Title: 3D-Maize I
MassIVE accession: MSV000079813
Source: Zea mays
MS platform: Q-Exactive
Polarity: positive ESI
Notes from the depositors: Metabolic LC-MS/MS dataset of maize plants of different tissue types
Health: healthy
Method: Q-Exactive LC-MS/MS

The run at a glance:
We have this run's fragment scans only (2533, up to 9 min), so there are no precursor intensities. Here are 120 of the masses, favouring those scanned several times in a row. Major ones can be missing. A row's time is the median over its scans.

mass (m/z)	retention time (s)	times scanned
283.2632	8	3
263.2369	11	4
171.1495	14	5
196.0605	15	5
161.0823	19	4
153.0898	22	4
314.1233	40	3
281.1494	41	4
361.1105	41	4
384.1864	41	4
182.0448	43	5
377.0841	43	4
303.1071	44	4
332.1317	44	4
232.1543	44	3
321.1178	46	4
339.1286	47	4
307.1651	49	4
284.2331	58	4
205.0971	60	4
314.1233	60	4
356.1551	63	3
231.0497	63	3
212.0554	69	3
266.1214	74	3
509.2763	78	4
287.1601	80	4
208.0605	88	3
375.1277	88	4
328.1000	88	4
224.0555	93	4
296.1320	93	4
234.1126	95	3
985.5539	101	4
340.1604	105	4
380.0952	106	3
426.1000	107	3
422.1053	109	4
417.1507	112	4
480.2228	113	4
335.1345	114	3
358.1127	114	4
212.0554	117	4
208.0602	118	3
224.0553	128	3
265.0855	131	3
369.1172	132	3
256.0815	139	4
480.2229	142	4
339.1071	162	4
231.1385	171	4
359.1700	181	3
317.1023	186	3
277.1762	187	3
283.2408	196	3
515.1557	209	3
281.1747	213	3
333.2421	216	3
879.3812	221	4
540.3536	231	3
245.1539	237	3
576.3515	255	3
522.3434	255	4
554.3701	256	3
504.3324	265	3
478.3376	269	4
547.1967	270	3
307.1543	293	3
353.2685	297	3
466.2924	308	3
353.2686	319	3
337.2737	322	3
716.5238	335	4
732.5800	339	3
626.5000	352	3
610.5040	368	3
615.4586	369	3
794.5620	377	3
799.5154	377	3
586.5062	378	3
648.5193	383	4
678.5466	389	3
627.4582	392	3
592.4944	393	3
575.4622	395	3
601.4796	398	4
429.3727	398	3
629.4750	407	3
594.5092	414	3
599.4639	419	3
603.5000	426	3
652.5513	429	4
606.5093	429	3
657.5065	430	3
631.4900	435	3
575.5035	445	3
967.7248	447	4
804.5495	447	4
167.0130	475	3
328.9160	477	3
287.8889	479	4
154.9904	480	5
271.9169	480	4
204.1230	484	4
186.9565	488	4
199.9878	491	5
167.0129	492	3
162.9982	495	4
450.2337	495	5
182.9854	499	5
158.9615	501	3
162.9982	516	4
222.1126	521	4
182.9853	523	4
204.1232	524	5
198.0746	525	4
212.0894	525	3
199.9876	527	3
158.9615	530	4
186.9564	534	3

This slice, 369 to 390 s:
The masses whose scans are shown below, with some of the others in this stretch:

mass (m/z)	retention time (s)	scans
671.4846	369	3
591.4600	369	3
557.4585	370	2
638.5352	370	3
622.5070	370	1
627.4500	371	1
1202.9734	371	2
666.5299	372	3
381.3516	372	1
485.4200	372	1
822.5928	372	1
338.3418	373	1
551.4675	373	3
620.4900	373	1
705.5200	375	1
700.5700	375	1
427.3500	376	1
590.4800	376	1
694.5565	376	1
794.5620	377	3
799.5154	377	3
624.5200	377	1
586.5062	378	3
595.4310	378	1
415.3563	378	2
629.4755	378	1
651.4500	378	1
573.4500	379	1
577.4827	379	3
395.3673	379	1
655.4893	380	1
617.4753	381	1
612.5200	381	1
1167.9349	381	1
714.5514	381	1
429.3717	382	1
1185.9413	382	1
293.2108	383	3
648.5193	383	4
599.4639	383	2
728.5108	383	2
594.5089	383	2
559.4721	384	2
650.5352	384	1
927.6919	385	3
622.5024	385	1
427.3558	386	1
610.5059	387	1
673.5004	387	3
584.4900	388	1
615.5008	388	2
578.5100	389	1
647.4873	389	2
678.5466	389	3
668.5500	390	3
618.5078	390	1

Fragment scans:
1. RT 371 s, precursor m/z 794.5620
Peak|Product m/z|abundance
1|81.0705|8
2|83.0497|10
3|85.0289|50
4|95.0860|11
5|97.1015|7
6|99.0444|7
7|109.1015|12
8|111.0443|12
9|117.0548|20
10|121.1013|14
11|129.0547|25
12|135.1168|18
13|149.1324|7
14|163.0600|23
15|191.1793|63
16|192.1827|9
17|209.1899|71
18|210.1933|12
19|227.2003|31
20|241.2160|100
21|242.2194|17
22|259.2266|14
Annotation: C41H80NO13+; most likely C41H76O13 as [M+NH4]+. No structure assigned. Confidence 0.99.
Peak formulas, by exact mass:
81.0705 = C6H9+
83.0497 = C5H7O+
85.0289 = C4H5O2+
95.0860 = C7H11+
97.1015 = C7H13+
99.0444 = C5H7O2+
109.1015 = C8H13+
111.0443 = C6H7O2+
117.0548 = C5H9O3+
121.1013 = C9H13+
129.0547 = C6H9O3+
135.1168 = C10H15+
149.1324 = C11H17+
163.0600 = C6H11O5+
191.1793 = C14H23+
209.1899 = C14H25O+
227.2003 = C14H27O2+
241.2160 = C15H29O2+
259.2266 = C15H31O3+

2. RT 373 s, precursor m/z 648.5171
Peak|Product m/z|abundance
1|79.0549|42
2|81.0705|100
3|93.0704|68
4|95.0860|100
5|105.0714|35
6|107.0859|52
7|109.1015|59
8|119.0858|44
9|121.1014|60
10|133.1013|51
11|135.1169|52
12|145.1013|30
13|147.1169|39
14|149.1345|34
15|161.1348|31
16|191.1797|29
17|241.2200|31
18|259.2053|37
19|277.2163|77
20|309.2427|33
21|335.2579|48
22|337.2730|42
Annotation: Best ion formula, uncertain: C39H70NO6+.
Peak formulas, by exact mass:
79.0549 = C6H7+
81.0705 = C6H9+
93.0704 = C7H9+
95.0860 = C7H11+
107.0859 = C8H11+
109.1015 = C8H13+
119.0858 = C9H11+
121.1014 = C9H13+
133.1013 = C10H13+
135.1169 = C10H15+
145.1013 = C11H13+
147.1169 = C11H15+
191.1797 = C14H23+
259.2053 = C18H27O+
277.2163 = C18H29O2+
309.2427 = C19H33O3+
335.2579 = C21H35O3+
337.2730 = C21H37O3+

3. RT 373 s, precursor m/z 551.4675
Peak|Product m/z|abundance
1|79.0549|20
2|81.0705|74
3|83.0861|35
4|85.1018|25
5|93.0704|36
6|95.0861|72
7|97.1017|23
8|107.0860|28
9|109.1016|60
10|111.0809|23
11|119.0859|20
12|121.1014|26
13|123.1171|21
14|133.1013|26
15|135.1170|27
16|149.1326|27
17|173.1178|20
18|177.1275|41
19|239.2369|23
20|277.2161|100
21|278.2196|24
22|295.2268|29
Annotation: Best ion formula, uncertain: C34H63O5+. Confidence 0.68.
Peak formulas, by exact mass:
79.0549 = C6H7+
81.0705 = C6H9+
83.0861 = C6H11+
85.1018 = C6H13+
93.0704 = C7H9+
95.0861 = C7H11+
97.1017 = C7H13+
107.0860 = C8H11+
109.1016 = C8H13+
111.0809 = C7H11O+
119.0859 = C9H11+
121.1014 = C9H13+
123.1171 = C9H15+
133.1013 = C10H13+
135.1170 = C10H15+
149.1326 = C11H17+
173.1178 = C9H17O3+
177.1275 = C12H17O+
239.2369 = C16H31O+
277.2161 = C18H29O2+
295.2268 = C18H31O3+

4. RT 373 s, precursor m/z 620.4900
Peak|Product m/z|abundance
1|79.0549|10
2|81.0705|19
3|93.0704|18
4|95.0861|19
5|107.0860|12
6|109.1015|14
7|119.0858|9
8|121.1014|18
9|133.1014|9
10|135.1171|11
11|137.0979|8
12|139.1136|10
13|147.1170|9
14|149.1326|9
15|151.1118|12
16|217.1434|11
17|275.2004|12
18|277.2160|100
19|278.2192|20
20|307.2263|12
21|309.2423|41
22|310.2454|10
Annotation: Small ions: 149.1326 C11H17+, 147.1170 C11H15+, 135.1171 C10H15+, 133.1014 C10H13+, 121.1014 C9H13+, 119.0858 C9H11+, 109.1015 C8H13+, 107.0860 C8H11+, 95.0861 C7H11+, 93.0704 C7H9+, 81.0705 C6H9+, 79.0549 C6H7+. Tentative formulas, best first: C37H66NO6+, score 0.39.

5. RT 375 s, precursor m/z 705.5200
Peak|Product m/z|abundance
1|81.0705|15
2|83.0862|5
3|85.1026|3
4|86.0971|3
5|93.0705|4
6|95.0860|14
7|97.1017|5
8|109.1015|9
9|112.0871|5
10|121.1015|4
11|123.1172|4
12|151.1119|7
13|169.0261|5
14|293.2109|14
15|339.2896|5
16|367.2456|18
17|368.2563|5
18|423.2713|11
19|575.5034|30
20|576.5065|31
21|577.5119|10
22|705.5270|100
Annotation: Small ions: 123.1172 C9H15+, 121.1015 C9H13+, 112.0871 C5H10N3+, 109.1015 C8H13+, 97.1017 C7H13+, 95.0860 C7H11+, 93.0705 C7H9+, 86.0971 C5H12N+, 83.0862 C6H11+, 81.0705 C6H9+.

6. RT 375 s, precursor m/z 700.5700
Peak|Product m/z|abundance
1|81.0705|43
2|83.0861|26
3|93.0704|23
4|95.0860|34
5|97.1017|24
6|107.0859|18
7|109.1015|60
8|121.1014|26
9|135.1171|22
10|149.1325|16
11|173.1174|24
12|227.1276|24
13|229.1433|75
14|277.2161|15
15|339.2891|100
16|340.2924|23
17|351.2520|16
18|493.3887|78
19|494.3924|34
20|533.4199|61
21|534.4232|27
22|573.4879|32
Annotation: Small ions: 149.1325 C11H17+, 135.1171 C10H15+, 121.1014 C9H13+, 109.1015 C8H13+, 107.0859 C8H11+, 97.1017 C7H13+, 95.0860 C7H11+, 93.0704 C7H9+, 83.0861 C6H11+, 81.0705 C6H9+.

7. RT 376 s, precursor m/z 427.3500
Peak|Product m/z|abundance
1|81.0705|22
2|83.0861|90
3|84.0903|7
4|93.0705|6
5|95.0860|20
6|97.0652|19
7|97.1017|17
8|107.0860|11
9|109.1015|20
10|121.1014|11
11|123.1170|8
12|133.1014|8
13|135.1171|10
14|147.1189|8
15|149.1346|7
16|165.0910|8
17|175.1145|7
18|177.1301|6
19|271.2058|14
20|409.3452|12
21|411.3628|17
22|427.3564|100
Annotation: Small ions: 135.1171 C10H15+, 133.1014 C10H13+, 123.1170 C9H15+, 121.1014 C9H13+, 109.1015 C8H13+, 107.0860 C8H11+, 97.1017 C7H13+, 97.0652 C6H9O+, 95.0860 C7H11+, 93.0705 C7H9+, 83.0861 C6H11+, 81.0705 C6H9+.

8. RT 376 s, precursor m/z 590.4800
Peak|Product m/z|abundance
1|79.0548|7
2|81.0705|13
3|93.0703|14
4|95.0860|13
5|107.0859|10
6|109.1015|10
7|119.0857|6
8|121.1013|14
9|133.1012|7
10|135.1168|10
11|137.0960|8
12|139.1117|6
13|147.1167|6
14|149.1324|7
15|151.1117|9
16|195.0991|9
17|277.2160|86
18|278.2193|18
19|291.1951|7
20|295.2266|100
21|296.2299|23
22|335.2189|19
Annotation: Small ions: 149.1324 C11H17+, 147.1167 C11H15+, 135.1168 C10H15+, 133.1012 C10H13+, 121.1013 C9H13+, 119.0857 C9H11+, 109.1015 C8H13+, 107.0859 C8H11+, 95.0860 C7H11+, 93.0703 C7H9+, 81.0705 C6H9+, 79.0548 C6H7+. Tentative formulas, best first: C36H64NO5+, score 0.16.

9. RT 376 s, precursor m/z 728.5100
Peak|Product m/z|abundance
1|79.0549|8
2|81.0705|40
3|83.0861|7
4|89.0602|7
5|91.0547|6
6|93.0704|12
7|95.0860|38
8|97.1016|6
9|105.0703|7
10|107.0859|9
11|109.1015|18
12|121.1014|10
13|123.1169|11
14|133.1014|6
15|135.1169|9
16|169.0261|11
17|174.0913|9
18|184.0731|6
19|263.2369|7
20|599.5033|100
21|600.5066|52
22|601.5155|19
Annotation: Small ions: 135.1169 C10H15+, 133.1014 C10H13+, 123.1169 C9H15+, 121.1014 C9H13+, 109.1015 C8H13+, 107.0859 C8H11+, 105.0703 C8H9+, 97.1016 C7H13+, 95.0860 C7H11+, 93.0704 C7H9+, 91.0547 C7H7+, 89.0602 C4H9O2+, 83.0861 C6H11+, 81.0705 C6H9+, 79.0549 C6H7+.

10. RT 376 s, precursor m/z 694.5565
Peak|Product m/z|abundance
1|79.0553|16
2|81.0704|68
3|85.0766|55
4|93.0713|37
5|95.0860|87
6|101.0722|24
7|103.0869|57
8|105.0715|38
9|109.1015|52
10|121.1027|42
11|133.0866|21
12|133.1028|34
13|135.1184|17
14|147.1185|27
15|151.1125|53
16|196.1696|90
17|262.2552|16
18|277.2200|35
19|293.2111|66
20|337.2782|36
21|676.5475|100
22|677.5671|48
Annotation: Losses from the precursor: H2O to 676.5475. Small ions: 151.1125 C10H15O+, 133.0866 C6H13O3+, 109.1015 C8H13+, 103.0869 C4H11N2O+, 95.0860 C7H11+, 85.0766 C4H9N2+, 81.0704 C6H9+. Possible markers: 133.0866 (polyethylene glycol unit).

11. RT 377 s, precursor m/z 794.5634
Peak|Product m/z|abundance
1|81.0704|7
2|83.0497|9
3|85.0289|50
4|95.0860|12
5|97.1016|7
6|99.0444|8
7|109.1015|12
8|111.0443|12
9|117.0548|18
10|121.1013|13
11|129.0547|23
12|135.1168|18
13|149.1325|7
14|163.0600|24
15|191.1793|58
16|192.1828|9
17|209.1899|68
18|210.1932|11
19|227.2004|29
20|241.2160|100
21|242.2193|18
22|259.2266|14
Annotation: C41H80NO13+; most likely C41H76O13 as [M+NH4]+. No structure assigned. Confidence 0.99.
Peak formulas, by exact mass:
81.0704 = C6H9+
83.0497 = C5H7O+
85.0289 = C4H5O2+
95.0860 = C7H11+
97.1016 = C7H13+
99.0444 = C5H7O2+
109.1015 = C8H13+
111.0443 = C6H7O2+
117.0548 = C5H9O3+
121.1013 = C9H13+
129.0547 = C6H9O3+
135.1168 = C10H15+
149.1325 = C11H17+
163.0600 = C6H11O5+
191.1793 = C14H23+
209.1899 = C14H25O+
227.2004 = C14H27O2+
241.2160 = C15H29O2+
259.2266 = C15H31O3+

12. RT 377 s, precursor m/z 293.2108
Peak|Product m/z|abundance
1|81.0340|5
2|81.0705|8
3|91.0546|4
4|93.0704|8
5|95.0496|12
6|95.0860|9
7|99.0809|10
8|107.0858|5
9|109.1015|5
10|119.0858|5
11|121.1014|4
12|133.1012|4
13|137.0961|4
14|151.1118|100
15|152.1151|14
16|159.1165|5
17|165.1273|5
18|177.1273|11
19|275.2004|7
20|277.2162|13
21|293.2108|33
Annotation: Composition C18H29O3+; not identified further. Confidence 1.00.
Peak formulas, by exact mass:
81.0340 = C5H5O+
81.0705 = C6H9+
91.0546 = C7H7+
93.0704 = C7H9+
95.0496 = C6H7O+
95.0860 = C7H11+
99.0809 = C6H11O+
107.0858 = C8H11+
109.1015 = C8H13+
119.0858 = C9H11+
121.1014 = C9H13+
133.1012 = C10H13+
137.0961 = C9H13O+
151.1118 = C10H15O+
159.1165 = C12H15+
165.1273 = C11H17O+
177.1273 = C12H17O+
275.2004 = C18H27O2+
293.2108 = precursor

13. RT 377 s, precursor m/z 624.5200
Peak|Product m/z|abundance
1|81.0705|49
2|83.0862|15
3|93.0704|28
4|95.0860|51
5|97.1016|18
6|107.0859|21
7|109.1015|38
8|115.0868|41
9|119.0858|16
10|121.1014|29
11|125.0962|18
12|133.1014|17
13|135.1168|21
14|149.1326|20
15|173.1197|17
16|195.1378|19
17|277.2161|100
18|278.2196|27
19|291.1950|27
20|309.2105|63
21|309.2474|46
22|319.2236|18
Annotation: Best ion formula, uncertain: C37H70NO6+. Confidence 0.81.
Peak formulas, by exact mass:
81.0705 = C6H9+
83.0862 = C6H11+
93.0704 = C7H9+
95.0860 = C7H11+
97.1016 = C7H13+
107.0859 = C8H11+
109.1015 = C8H13+
119.0858 = C9H11+
121.1014 = C9H13+
125.0962 = C8H13O+
133.1014 = C10H13+
135.1168 = C10H15+
149.1326 = C11H17+
173.1197 = C12H15N+•
195.1378 = C12H19O2+
277.2161 = C18H29O2+
291.1950 = C18H27O3+
309.2105 = C21H27NO+•
309.2474 = C22H31N+•

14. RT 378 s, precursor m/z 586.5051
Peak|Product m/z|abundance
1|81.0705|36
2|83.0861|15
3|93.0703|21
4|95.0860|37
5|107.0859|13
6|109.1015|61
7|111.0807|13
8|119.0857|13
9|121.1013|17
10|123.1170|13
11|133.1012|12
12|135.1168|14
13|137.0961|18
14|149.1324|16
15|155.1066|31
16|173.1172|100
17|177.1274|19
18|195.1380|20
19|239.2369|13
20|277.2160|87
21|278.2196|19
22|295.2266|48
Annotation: Tentative formulas, best first: C34H68NO6+, score 0.85. If right, neutral C34H64O6, [M+NH4]+. Assuming C34H68NO6+: fragments: 295.2266 C18H31O3+, 277.2160 C18H29O2+, 239.2369 C16H31O+, 195.1380 C12H19O2+, 177.1274 C12H17O+, 173.1172 C9H17O3+, 155.1066 C9H15O2+, 149.1324 C11H17+, 137.0961 C9H13O+, 135.1168 C10H15+, 133.1012 C10H13+, 123.1170 C9H15+, 121.1013 C9H13+, 119.0857 C9H11+, 111.0807 C7H11O+, 109.1015 C8H13+, 107.0859 C8H11+, 95.0860 C7H11+, 93.0703 C7H9+, 83.0861 C6H11+, 81.0705 C6H9+.

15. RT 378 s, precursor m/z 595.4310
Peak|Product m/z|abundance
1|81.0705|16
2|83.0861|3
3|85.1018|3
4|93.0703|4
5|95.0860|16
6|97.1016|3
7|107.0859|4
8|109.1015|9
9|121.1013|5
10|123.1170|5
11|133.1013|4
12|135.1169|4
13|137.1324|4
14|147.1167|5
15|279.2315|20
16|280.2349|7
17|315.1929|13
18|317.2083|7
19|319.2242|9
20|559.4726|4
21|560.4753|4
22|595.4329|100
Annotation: Best ion formula, uncertain: C36H60NaO5+. This ion alone may not settle the call. Confidence 0.88.
Peak formulas, by exact mass:
81.0705 = C6H9+
83.0861 = C6H11+
85.1018 = C6H13+
93.0703 = C7H9+
95.0860 = C7H11+
97.1016 = C7H13+
107.0859 = C8H11+
109.1015 = C8H13+
121.1013 = C9H13+
123.1170 = C9H15+
133.1013 = C10H13+
135.1169 = C10H15+
137.1324 = C10H17+
147.1167 = C11H15+
315.1929 = C18H28NaO3+
317.2083 = C18H30NaO3+
319.2242 = C18H32NaO3+
595.4329 = precursor

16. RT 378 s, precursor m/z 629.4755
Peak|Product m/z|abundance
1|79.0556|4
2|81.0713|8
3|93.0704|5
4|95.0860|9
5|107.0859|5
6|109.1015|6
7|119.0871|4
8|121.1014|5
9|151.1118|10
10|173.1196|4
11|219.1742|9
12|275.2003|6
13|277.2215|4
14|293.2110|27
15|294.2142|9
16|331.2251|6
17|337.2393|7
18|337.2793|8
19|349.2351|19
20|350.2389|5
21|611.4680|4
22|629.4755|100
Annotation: Best ion formula, uncertain: C37H66NaO6+. Confidence 0.70.
Peak formulas, by exact mass:
93.0704 = C7H9+
95.0860 = C7H11+
107.0859 = C8H11+
109.1015 = C8H13+
121.1014 = C9H13+
151.1118 = C10H15O+
219.1742 = C15H23O+
275.2003 = C18H27O2+
293.2110 = C18H29O3+
331.2251 = C19H32NaO3+
337.2393 = C20H33O4+
349.2351 = C19H34NaO4+
611.4680 = C37H64NaO5+
629.4755 = precursor

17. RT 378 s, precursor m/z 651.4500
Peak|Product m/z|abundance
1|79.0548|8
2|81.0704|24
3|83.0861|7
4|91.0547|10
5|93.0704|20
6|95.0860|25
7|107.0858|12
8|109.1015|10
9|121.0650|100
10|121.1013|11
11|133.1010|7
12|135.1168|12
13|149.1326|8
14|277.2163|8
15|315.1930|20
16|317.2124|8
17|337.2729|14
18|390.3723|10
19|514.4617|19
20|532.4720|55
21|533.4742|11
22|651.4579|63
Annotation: Small ions: 149.1326 C11H17+, 135.1168 C10H15+, 133.1010 C10H13+, 121.1013 C9H13+, 109.1015 C8H13+, 107.0858 C8H11+, 95.0860 C7H11+, 93.0704 C7H9+, 91.0547 C7H7+, 83.0861 C6H11+, 81.0704 C6H9+, 79.0548 C6H7+. Tentative formulas, best first: C36H64N2O6P+, score 0.08.

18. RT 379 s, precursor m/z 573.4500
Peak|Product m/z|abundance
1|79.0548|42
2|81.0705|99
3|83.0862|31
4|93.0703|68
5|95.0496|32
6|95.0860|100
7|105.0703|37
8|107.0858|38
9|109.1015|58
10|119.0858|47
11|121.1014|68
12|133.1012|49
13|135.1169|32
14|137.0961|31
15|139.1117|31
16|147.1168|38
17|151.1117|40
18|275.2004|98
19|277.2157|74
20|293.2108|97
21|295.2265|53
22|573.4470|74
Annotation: Tentative formulas, best first: C36H61O5+, score 0.82. Assuming C36H61O5+: fragment formulas: 295.2265 C18H31O3+, 293.2108 C18H29O3+, 277.2157 C18H29O2+, 275.2004 C18H27O2+, 151.1117 C10H15O+, 147.1168 C11H15+, 139.1117 C9H15O+, 137.0961 C9H13O+, 135.1169 C10H15+, 133.1012 C10H13+, 121.1014 C9H13+, 119.0858 C9H11+, 109.1015 C8H13+, 107.0858 C8H11+, 105.0703 C8H9+, 95.0860 C7H11+, 95.0496 C6H7O+, 93.0703 C7H9+, 83.0862 C6H11+, 81.0705 C6H9+, 79.0548 C6H7+.

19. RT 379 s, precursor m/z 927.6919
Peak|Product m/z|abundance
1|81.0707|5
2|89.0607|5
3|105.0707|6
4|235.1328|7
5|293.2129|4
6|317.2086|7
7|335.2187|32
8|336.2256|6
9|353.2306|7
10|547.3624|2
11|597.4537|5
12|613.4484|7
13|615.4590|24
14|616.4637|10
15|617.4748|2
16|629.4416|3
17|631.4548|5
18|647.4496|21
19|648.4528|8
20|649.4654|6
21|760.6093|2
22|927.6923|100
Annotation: Small ions: 105.0707 C8H9+, 89.0607 C4H9O2+, 81.0707 C6H9+.

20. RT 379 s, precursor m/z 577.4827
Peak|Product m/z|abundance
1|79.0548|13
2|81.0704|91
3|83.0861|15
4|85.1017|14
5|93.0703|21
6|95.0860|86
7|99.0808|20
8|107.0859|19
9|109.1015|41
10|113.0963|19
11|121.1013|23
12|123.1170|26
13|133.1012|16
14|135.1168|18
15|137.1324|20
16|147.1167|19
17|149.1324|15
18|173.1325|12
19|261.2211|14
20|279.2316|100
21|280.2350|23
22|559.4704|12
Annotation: Best ion formula, uncertain: C36H65O5+. Confidence 0.90.
Peak formulas, by exact mass:
79.0548 = C6H7+
81.0704 = C6H9+
83.0861 = C6H11+
85.1017 = C6H13+
93.0703 = C7H9+
95.0860 = C7H11+
99.0808 = C6H11O+
107.0859 = C8H11+
109.1015 = C8H13+
113.0963 = C7H13O+
121.1013 = C9H13+
123.1170 = C9H15+
133.1012 = C10H13+
135.1168 = C10H15+
137.1324 = C10H17+
147.1167 = C11H15+
149.1324 = C11H17+
173.1325 = C13H17+
261.2211 = C18H29O+
279.2316 = C18H31O2+

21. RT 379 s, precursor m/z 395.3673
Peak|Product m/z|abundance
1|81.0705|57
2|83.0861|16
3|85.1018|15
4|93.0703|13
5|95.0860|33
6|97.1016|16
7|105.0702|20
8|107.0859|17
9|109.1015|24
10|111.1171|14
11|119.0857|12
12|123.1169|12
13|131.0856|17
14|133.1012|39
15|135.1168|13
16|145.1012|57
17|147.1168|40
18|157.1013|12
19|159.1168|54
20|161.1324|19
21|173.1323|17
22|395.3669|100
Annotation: C29H47+; most likely C29H50O2 as [M+H-2H2O]+. No structure assigned. Confidence 0.85. Class: Steroids and steroid derivatives.
Peak formulas, by exact mass:
81.0705 = C6H9+
83.0861 = C6H11+
85.1018 = C6H13+
93.0703 = C7H9+
95.0860 = C7H11+
97.1016 = C7H13+
105.0702 = C8H9+
107.0859 = C8H11+
109.1015 = C8H13+
111.1171 = C8H15+
119.0857 = C9H11+
123.1169 = C9H15+
131.0856 = C10H11+
133.1012 = C10H13+
135.1168 = C10H15+
145.1012 = C11H13+
147.1168 = C11H15+
157.1013 = C12H13+
159.1168 = C12H15+
161.1324 = C12H17+
173.1323 = C13H17+
395.3669 = precursor

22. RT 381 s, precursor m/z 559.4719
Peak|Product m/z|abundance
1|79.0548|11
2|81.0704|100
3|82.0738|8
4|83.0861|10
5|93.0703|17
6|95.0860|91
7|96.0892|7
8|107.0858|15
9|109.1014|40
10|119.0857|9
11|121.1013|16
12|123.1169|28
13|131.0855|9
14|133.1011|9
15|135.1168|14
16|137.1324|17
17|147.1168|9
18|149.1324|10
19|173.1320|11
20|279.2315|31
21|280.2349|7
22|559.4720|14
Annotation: Best ion formula, uncertain: C36H63O4+. Confidence 0.82.
Peak formulas, by exact mass:
79.0548 = C6H7+
81.0704 = C6H9+
83.0861 = C6H11+
93.0703 = C7H9+
95.0860 = C7H11+
107.0858 = C8H11+
109.1014 = C8H13+
119.0857 = C9H11+
121.1013 = C9H13+
123.1169 = C9H15+
131.0855 = C10H11+
133.1011 = C10H13+
135.1168 = C10H15+
137.1324 = C10H17+
147.1168 = C11H15+
149.1324 = C11H17+
173.1320 = C13H17+
279.2315 = C18H31O2+
559.4720 = precursor

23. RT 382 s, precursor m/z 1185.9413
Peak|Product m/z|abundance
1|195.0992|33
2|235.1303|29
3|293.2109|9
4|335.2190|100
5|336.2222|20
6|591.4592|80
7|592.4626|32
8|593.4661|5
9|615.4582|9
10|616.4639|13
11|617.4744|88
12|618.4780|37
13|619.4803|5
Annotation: Best ion formula, uncertain: C72H129O12+. This ion alone may not settle the call. Much of the strong signal is not assigned to this ion.

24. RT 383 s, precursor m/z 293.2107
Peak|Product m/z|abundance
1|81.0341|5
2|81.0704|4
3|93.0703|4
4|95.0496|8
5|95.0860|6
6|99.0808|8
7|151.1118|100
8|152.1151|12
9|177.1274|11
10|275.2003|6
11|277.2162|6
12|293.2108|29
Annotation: Composition C18H29O3+; not identified further. Confidence 1.00.
Peak formulas, by exact mass:
81.0341 = C5H5O+
81.0704 = C6H9+
93.0703 = C7H9+
95.0496 = C6H7O+
95.0860 = C7H11+
99.0808 = C6H11O+
151.1118 = C10H15O+
177.1274 = C12H17O+
275.2003 = C18H27O2+
293.2108 = precursor

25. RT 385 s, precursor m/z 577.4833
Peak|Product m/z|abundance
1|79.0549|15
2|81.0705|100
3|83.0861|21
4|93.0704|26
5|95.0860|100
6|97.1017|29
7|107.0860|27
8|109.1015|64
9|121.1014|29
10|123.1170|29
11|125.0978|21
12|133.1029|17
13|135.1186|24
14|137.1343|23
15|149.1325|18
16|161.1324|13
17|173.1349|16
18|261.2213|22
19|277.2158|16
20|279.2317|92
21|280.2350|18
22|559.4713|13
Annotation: Best ion formula, uncertain: C36H65O5+. Confidence 0.90.
Peak formulas, by exact mass:
79.0549 = C6H7+
81.0705 = C6H9+
83.0861 = C6H11+
93.0704 = C7H9+
95.0860 = C7H11+
97.1017 = C7H13+
107.0860 = C8H11+
109.1015 = C8H13+
121.1014 = C9H13+
123.1170 = C9H15+
149.1325 = C11H17+
161.1324 = C12H17+
261.2213 = C18H29O+
277.2158 = C18H29O2+
279.2317 = C18H31O2+
559.4713 = C36H63O4+

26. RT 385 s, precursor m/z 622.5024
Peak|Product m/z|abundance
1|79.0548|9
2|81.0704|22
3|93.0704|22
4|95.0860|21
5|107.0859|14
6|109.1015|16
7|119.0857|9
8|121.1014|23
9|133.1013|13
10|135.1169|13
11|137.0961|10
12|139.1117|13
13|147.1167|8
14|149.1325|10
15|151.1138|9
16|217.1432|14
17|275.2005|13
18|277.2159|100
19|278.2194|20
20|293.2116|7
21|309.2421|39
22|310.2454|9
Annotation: Best ion formula, uncertain: C37H68NO6+. Confidence 0.52.
Peak formulas, by exact mass:
79.0548 = C6H7+
81.0704 = C6H9+
93.0704 = C7H9+
95.0860 = C7H11+
107.0859 = C8H11+
109.1015 = C8H13+
119.0857 = C9H11+
121.1014 = C9H13+
133.1013 = C10H13+
135.1169 = C10H15+
137.0961 = C9H13O+
139.1117 = C9H15O+
147.1167 = C11H15+
149.1325 = C11H17+
217.1432 = C11H21O4+
275.2005 = C18H27O2+
277.2159 = C18H29O2+
293.2116 = C18H29O3+
309.2421 = C19H33O3+
Candidates for C37H64O6 [M+NH4]+, with the chance of each:
CCCCCC1OC1CC=CCCCCCCCC(=O)OCOC(=O)CCCCCCCC=CCC1OC1CCCCC (22%)
none of these (78%)

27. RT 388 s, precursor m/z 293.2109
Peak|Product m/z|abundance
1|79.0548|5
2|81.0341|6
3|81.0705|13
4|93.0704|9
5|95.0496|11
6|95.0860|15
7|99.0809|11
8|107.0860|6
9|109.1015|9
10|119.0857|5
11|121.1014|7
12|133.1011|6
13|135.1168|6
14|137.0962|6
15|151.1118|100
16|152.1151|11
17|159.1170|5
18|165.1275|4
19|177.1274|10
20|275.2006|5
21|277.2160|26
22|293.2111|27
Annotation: Composition C18H29O3+; not identified further. Confidence 1.00.
Peak formulas, by exact mass:
79.0548 = C6H7+
81.0341 = C5H5O+
81.0705 = C6H9+
93.0704 = C7H9+
95.0496 = C6H7O+
95.0860 = C7H11+
99.0809 = C6H11O+
107.0860 = C8H11+
109.1015 = C8H13+
119.0857 = C9H11+
121.1014 = C9H13+
133.1011 = C10H13+
135.1168 = C10H15+
137.0962 = C9H13O+
151.1118 = C10H15O+
159.1170 = C12H15+
165.1275 = C11H17O+
177.1274 = C12H17O+
275.2006 = C18H27O2+
293.2111 = precursor

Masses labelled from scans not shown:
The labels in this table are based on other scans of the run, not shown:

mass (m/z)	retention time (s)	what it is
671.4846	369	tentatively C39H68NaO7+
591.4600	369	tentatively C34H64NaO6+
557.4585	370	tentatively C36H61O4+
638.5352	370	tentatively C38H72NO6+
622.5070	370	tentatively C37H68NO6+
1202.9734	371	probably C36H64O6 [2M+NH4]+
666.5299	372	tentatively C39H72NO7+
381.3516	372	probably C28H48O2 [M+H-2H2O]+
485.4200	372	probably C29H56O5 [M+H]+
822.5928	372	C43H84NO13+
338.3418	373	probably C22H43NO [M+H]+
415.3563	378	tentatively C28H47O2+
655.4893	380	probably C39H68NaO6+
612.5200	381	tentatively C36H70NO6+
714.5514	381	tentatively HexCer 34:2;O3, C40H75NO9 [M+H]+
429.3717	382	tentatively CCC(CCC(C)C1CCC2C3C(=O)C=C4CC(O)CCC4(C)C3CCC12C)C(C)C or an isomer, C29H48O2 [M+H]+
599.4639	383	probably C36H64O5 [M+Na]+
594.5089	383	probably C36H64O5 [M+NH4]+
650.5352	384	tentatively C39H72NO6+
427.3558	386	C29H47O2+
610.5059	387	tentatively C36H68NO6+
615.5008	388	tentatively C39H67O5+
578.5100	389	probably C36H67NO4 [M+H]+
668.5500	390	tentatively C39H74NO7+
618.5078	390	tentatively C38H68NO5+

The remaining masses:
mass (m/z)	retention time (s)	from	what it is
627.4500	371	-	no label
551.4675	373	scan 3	tentatively C34H63O5+
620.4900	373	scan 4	no label
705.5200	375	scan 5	no label
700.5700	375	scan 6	no label
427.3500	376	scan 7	no label
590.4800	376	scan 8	no label
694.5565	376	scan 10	no label
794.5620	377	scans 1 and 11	probably C41H76O13 [M+NH4]+
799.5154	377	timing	probably [M+Na]+ of the molecule that gives 794.5620 (C41H76O13)
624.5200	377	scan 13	tentatively C37H70NO6+
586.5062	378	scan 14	no label
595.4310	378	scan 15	tentatively C36H60NaO5+
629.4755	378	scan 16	tentatively C37H66NaO6+
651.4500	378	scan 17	no label
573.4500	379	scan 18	no label
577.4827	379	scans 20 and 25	tentatively C36H65O5+
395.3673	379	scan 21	probably C29H50O2 [M+H-2H2O]+
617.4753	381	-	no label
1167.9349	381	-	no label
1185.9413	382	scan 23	tentatively C72H129O12+ (the spectrum may be mixed)
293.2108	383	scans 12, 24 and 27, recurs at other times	C18H29O3+ (perhaps background, or a peak's tail)
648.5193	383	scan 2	tentatively C39H70NO6+
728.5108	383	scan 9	no label
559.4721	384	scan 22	tentatively C36H63O4+
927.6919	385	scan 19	no label
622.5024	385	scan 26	tentatively C37H68NO6+
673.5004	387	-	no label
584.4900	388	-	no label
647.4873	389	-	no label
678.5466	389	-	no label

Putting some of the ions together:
- At 377 s, 2 masses probably come from one molecule, C41H76O13: 794.5620 [M+NH4]+ and 799.5154 [M+Na]+.